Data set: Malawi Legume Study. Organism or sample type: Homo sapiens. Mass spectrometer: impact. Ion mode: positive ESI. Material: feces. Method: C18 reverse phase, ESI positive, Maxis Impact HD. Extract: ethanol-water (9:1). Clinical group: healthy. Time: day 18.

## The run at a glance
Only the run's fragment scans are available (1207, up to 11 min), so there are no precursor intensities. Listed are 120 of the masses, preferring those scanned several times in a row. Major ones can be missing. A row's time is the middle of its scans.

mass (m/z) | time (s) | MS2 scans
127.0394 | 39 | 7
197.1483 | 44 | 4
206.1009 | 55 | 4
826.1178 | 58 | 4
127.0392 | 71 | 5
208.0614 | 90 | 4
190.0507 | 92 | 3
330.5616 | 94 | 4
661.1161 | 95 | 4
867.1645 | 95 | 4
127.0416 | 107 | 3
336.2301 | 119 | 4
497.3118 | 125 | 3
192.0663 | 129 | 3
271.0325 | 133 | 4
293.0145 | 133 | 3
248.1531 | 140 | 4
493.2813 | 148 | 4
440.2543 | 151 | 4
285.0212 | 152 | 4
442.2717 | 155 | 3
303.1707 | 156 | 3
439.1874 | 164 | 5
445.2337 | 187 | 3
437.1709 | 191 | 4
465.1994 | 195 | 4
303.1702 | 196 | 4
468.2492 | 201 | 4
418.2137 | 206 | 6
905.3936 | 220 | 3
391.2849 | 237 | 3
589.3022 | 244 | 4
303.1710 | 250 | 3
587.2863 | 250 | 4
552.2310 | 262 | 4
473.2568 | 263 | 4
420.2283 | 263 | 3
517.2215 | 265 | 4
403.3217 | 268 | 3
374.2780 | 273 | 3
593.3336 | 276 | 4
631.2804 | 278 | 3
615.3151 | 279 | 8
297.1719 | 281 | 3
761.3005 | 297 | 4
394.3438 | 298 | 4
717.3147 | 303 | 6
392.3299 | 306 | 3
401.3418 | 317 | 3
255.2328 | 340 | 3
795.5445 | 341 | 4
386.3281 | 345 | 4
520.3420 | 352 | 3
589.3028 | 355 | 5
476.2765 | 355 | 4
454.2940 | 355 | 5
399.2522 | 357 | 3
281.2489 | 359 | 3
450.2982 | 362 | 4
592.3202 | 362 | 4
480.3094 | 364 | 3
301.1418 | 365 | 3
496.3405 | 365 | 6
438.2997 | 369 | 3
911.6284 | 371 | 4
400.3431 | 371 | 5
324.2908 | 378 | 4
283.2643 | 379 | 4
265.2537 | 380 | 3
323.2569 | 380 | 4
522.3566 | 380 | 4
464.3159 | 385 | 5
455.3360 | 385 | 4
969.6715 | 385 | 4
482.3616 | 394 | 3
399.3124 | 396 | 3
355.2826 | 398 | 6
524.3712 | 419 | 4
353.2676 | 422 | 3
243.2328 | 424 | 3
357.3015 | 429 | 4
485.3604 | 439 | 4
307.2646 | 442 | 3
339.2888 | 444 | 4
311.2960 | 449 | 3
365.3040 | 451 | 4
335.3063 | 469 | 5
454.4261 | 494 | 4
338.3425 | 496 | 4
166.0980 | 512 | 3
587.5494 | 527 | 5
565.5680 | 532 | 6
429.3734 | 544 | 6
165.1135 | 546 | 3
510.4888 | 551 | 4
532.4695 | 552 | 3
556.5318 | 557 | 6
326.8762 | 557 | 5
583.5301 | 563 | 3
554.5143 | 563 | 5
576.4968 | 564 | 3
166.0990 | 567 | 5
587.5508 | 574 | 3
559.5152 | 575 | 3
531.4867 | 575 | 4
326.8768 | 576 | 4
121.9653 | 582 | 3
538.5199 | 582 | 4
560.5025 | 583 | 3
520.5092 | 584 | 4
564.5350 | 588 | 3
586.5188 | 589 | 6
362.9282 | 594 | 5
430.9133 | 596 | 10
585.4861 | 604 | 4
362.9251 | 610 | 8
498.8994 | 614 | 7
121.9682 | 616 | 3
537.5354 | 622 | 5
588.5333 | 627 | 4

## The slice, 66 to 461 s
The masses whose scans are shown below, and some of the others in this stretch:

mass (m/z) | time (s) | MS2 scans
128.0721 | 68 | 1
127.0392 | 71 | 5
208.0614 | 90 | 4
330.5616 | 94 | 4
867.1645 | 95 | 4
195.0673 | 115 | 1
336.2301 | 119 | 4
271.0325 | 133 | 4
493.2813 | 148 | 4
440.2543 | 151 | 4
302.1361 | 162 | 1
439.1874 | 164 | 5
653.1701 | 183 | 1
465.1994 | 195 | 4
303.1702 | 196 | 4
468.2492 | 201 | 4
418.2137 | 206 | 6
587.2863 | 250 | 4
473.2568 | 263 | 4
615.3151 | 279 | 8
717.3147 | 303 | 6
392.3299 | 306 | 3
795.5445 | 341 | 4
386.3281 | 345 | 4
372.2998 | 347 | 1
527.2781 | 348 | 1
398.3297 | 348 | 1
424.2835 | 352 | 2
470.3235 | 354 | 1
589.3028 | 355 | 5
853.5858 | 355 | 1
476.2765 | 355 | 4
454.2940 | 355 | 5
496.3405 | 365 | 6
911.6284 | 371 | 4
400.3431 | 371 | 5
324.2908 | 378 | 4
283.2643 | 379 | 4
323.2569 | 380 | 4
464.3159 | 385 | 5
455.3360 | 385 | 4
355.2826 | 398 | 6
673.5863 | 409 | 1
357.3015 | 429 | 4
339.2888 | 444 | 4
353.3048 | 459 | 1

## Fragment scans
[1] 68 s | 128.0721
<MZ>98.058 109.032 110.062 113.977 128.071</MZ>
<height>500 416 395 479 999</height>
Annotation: Ion formula probably C6H10NO2+. A better scan would help confirm this.

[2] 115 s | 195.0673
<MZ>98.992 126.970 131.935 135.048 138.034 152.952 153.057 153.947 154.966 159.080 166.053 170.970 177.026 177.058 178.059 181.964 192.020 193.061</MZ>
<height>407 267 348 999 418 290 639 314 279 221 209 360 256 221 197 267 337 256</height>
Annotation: Composition C10H11O4+; not identified further. A better scan would help confirm this.

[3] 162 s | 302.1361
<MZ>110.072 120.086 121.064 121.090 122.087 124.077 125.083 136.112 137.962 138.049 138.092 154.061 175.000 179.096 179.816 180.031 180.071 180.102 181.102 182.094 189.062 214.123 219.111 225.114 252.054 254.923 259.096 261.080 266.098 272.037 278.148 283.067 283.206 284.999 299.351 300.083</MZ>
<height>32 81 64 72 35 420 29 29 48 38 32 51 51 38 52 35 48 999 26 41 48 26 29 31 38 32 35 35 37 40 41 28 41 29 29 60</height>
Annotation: C17H20NO4+; most likely C17H19NO4 as [M+H]+. No structure assigned. A better scan would help confirm this. (p = 0.70).
Peak assignments: m/z 121.064 C8H9O+ | m/z 124.077 C7H10NO+ | m/z 180.102 C10H14NO2+
Possible structures for C17H19NO4 [M+H]+ (probability): Dihydro-N-Caffeoyltyramine, O=C(CCc1ccc(O)c(O)c1)NCCc1ccc(O)cc1 0.23 | COc1cc(CC(=O)NCCc2ccc(O)cc2)ccc1O 0.07 | not listed 0.70

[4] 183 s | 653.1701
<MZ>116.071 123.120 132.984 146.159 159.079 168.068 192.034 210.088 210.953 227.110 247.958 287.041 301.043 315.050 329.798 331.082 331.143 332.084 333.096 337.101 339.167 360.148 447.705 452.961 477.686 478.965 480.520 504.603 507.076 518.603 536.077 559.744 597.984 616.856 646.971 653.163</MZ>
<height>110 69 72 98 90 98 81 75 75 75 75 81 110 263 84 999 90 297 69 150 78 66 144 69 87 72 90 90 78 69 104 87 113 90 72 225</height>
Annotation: Ion formula probably C29H33O17+. (p = 0.64).
Peak assignments: m/z 287.041 C11H11O9+ | m/z 315.050 C16H11O7+ | m/z 331.082 C17H15O7+ | m/z 333.096 C17H17O7+ | m/z 507.076 C22H19O14+
Possible structures for C29H32O17 [M+H]+ (probability): Tricin 7-[rhamnosyl-(1->2)-galacturonide], COc1cc(-c2cc(=O)c3c(O)cc(OC4OC(C(=O)O)C(O)C(O)C4OC4OC(C)C(O)C(O)C4O)cc3o2)cc(OC)c1O 0.12 | COc1cc(-c2cc(=O)c3c(O)cc(OC4OC(C(=O)O)C(OC5OC(C)C(O)C(O)C5O)C(O)C4O)cc3o2)cc(OC)c1O 0.04 | not listed 0.84

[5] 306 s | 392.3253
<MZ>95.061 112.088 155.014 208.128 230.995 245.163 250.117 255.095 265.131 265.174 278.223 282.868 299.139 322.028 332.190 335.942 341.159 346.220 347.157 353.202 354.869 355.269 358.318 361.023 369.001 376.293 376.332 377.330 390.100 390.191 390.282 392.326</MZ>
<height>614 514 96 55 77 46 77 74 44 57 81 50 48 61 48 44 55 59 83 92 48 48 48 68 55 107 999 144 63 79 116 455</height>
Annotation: Ion formula probably C23H42N3O2+. A better scan would help confirm this.

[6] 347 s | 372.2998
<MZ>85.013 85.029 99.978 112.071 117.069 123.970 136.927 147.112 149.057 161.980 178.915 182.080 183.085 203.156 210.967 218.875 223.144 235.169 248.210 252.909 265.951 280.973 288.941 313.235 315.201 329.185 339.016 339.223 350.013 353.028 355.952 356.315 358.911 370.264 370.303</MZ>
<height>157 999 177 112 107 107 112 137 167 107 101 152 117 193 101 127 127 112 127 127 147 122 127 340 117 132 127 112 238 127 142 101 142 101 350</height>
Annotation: Composition C21H39N3NaO+; not identified further. Another ion of the same compound would help confirm this.

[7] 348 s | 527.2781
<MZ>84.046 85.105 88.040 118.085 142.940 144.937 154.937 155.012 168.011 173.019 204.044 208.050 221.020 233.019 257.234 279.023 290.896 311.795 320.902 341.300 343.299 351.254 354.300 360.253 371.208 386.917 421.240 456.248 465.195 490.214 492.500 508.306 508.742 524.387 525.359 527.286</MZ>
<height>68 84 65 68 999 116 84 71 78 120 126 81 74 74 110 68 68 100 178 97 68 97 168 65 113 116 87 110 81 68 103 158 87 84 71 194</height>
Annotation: By mass alone: 118.085 C5H12NO2+, 88.040 C3H6NO2+, 84.046 C4H6NO+. No formula scored well. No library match.

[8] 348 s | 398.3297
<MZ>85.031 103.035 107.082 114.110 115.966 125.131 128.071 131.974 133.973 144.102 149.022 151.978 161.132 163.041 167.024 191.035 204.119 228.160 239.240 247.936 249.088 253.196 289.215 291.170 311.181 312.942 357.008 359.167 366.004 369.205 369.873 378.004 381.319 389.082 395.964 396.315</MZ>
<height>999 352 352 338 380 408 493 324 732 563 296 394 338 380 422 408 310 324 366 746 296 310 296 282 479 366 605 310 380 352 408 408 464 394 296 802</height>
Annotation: Ion formula probably C23H44NO4+. A better scan would help confirm this.

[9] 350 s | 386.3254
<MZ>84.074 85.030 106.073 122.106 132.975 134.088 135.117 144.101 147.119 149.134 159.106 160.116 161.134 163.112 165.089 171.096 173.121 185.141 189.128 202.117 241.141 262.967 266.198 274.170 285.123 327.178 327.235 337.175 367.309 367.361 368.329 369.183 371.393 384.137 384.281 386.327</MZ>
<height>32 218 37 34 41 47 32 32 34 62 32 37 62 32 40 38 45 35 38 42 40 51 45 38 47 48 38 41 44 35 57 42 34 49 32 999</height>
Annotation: Ion formula probably C22H44NO4+. A better scan would help confirm this.

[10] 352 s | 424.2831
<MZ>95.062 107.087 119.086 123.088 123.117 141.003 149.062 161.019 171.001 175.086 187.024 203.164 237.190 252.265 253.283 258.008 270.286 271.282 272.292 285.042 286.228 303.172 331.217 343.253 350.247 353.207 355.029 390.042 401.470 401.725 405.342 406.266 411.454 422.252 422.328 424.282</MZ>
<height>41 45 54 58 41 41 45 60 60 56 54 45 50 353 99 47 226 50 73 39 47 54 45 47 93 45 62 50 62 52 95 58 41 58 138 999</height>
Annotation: Ion formula probably C20H43NO6P+. A better scan would help confirm this.

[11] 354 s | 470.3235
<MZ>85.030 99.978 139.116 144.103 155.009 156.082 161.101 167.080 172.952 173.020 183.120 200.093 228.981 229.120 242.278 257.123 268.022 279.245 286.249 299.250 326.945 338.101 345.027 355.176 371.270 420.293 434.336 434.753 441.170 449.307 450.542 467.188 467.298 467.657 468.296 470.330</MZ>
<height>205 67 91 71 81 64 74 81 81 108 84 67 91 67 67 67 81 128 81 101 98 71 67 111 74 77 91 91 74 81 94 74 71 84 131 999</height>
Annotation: Ion formula probably C29H44NO4+. A better scan would help confirm this.

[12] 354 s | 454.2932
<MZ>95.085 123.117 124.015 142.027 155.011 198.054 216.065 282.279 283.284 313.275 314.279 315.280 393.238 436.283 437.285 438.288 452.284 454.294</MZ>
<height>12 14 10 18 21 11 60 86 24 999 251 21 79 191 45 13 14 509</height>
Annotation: Fragments are those of a lysophosphatidylethanolamine. Mass fits LPE 16:0, C21H44NO7P, as [M+H]+. Branching and the place of the chain on the backbone are not determined.
Peak assignments: m/z 282.279 C18H36NO+ | m/z 313.275 C19H37O3+ | m/z 393.238 C19H38O6P+ (C2H7NO lost) | m/z 436.283 C21H43NO6P+ (H2O lost) | m/z 454.294 precursor

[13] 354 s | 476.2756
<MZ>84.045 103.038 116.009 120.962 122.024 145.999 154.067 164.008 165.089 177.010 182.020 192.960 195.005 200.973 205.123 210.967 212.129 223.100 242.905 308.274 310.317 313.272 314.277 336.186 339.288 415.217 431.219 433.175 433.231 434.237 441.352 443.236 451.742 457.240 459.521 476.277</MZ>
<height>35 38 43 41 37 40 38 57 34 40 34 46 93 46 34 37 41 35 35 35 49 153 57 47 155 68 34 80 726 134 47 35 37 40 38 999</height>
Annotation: Elutes with scan 12, and the two masses fit one molecule, C21H44NO7P, as [M+H]+ there and [M+Na]+ here. Probably LPE 16:0, C21H44NO7P, as [M+Na]+. (p = 0.76).
Peak assignments: m/z 84.045 C4H6NO+ | m/z 103.038 C4H7O3+ | m/z 122.024 C6H4NO2+ | m/z 145.999 C2H6NNaO3P+ | m/z 154.067 C11H8N+ | m/z 164.008 C2H8NNaO4P+ | m/z 165.089 C8H14NaO2+ | m/z 182.020 C2H10NNaO5P+ | m/z 205.123 C13H17O2+ | m/z 212.129 C11H18NO3+ | m/z 313.272 C19H37O3+ | m/z 339.288 C19H40NaO3+ | m/z 431.219 C19H37NaO7P+ (C2H7N lost) | m/z 433.231 C19H39NaO7P+ (C2H5N lost) | m/z 476.277 precursor

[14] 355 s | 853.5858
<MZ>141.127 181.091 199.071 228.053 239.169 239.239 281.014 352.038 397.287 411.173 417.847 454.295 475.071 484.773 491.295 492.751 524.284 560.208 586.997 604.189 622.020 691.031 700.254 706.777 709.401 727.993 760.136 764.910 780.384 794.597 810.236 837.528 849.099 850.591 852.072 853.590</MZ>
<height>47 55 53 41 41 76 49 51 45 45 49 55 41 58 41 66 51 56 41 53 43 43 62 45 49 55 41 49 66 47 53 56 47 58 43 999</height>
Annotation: Ion formula probably C42H86NaO15+. Another ion of the same compound would help confirm this.

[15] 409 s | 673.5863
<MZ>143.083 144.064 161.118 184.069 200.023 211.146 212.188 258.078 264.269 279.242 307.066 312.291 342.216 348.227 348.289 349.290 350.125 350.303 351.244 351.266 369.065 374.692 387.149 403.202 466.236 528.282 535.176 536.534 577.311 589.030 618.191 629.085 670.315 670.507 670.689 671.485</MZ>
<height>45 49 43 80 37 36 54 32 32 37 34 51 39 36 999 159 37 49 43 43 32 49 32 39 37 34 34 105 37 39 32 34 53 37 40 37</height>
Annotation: Composition C40H78N2NaO4+; not identified further. A better scan would help confirm this. (p = 0.90).
Peak assignments: m/z 161.118 C8H17O3+ | m/z 312.291 C19H38NO2+

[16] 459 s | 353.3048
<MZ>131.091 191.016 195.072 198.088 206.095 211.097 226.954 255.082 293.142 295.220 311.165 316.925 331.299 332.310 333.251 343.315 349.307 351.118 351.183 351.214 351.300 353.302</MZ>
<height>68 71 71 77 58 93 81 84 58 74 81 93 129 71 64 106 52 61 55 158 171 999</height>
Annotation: Ion formula probably C22H41O3+. A better scan would help confirm this.

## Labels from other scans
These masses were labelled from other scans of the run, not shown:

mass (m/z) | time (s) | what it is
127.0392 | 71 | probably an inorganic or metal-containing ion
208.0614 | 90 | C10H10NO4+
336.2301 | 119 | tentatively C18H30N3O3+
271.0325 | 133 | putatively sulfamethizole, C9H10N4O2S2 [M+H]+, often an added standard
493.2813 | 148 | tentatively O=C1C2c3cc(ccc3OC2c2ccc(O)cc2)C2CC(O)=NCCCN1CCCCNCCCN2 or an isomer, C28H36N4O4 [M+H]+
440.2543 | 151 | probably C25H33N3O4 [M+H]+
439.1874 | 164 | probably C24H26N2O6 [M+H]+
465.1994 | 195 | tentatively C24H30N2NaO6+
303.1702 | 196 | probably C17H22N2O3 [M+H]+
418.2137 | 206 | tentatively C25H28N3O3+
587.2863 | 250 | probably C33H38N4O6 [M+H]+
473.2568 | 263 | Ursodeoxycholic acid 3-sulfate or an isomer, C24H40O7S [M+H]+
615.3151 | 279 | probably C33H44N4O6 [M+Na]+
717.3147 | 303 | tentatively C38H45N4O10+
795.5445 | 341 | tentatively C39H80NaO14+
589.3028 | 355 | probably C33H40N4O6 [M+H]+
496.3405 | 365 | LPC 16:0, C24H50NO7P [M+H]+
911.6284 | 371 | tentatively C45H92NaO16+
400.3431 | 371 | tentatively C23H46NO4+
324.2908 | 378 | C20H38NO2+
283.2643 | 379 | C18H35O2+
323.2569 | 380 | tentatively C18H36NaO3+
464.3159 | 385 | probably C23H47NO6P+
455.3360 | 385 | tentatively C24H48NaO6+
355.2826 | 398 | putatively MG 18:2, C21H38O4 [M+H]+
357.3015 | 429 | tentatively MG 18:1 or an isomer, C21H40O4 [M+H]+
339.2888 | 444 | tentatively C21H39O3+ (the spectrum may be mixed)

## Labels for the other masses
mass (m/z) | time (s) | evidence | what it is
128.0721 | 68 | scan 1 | tentatively C6H10NO2+
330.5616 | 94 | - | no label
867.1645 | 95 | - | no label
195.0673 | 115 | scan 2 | probably C10H11O4+
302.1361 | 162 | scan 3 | probably C17H19NO4 [M+H]+
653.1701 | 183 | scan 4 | tentatively C29H33O17+
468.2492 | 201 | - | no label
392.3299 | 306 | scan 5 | tentatively C23H42N3O2+
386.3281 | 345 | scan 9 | tentatively C22H44NO4+
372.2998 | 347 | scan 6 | probably C21H39N3NaO+
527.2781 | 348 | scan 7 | no label
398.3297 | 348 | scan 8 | tentatively C23H44NO4+
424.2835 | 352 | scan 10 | tentatively C20H43NO6P+
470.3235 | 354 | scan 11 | tentatively C29H44NO4+
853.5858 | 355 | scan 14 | tentatively C42H86NaO15+
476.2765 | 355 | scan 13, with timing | probably [M+Na]+ of the molecule that gives 454.2940 (LPE 16:0)
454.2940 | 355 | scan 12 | LPE 16:0, C21H44NO7P [M+H]+
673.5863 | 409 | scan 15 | probably C40H78N2NaO4+
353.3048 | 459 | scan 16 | tentatively C22H41O3+

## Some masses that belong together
- At 355 s, 2 masses probably come from one molecule, LPE 16:0 (C21H44NO7P): 454.2940 [M+H]+ and 476.2765 [M+Na]+.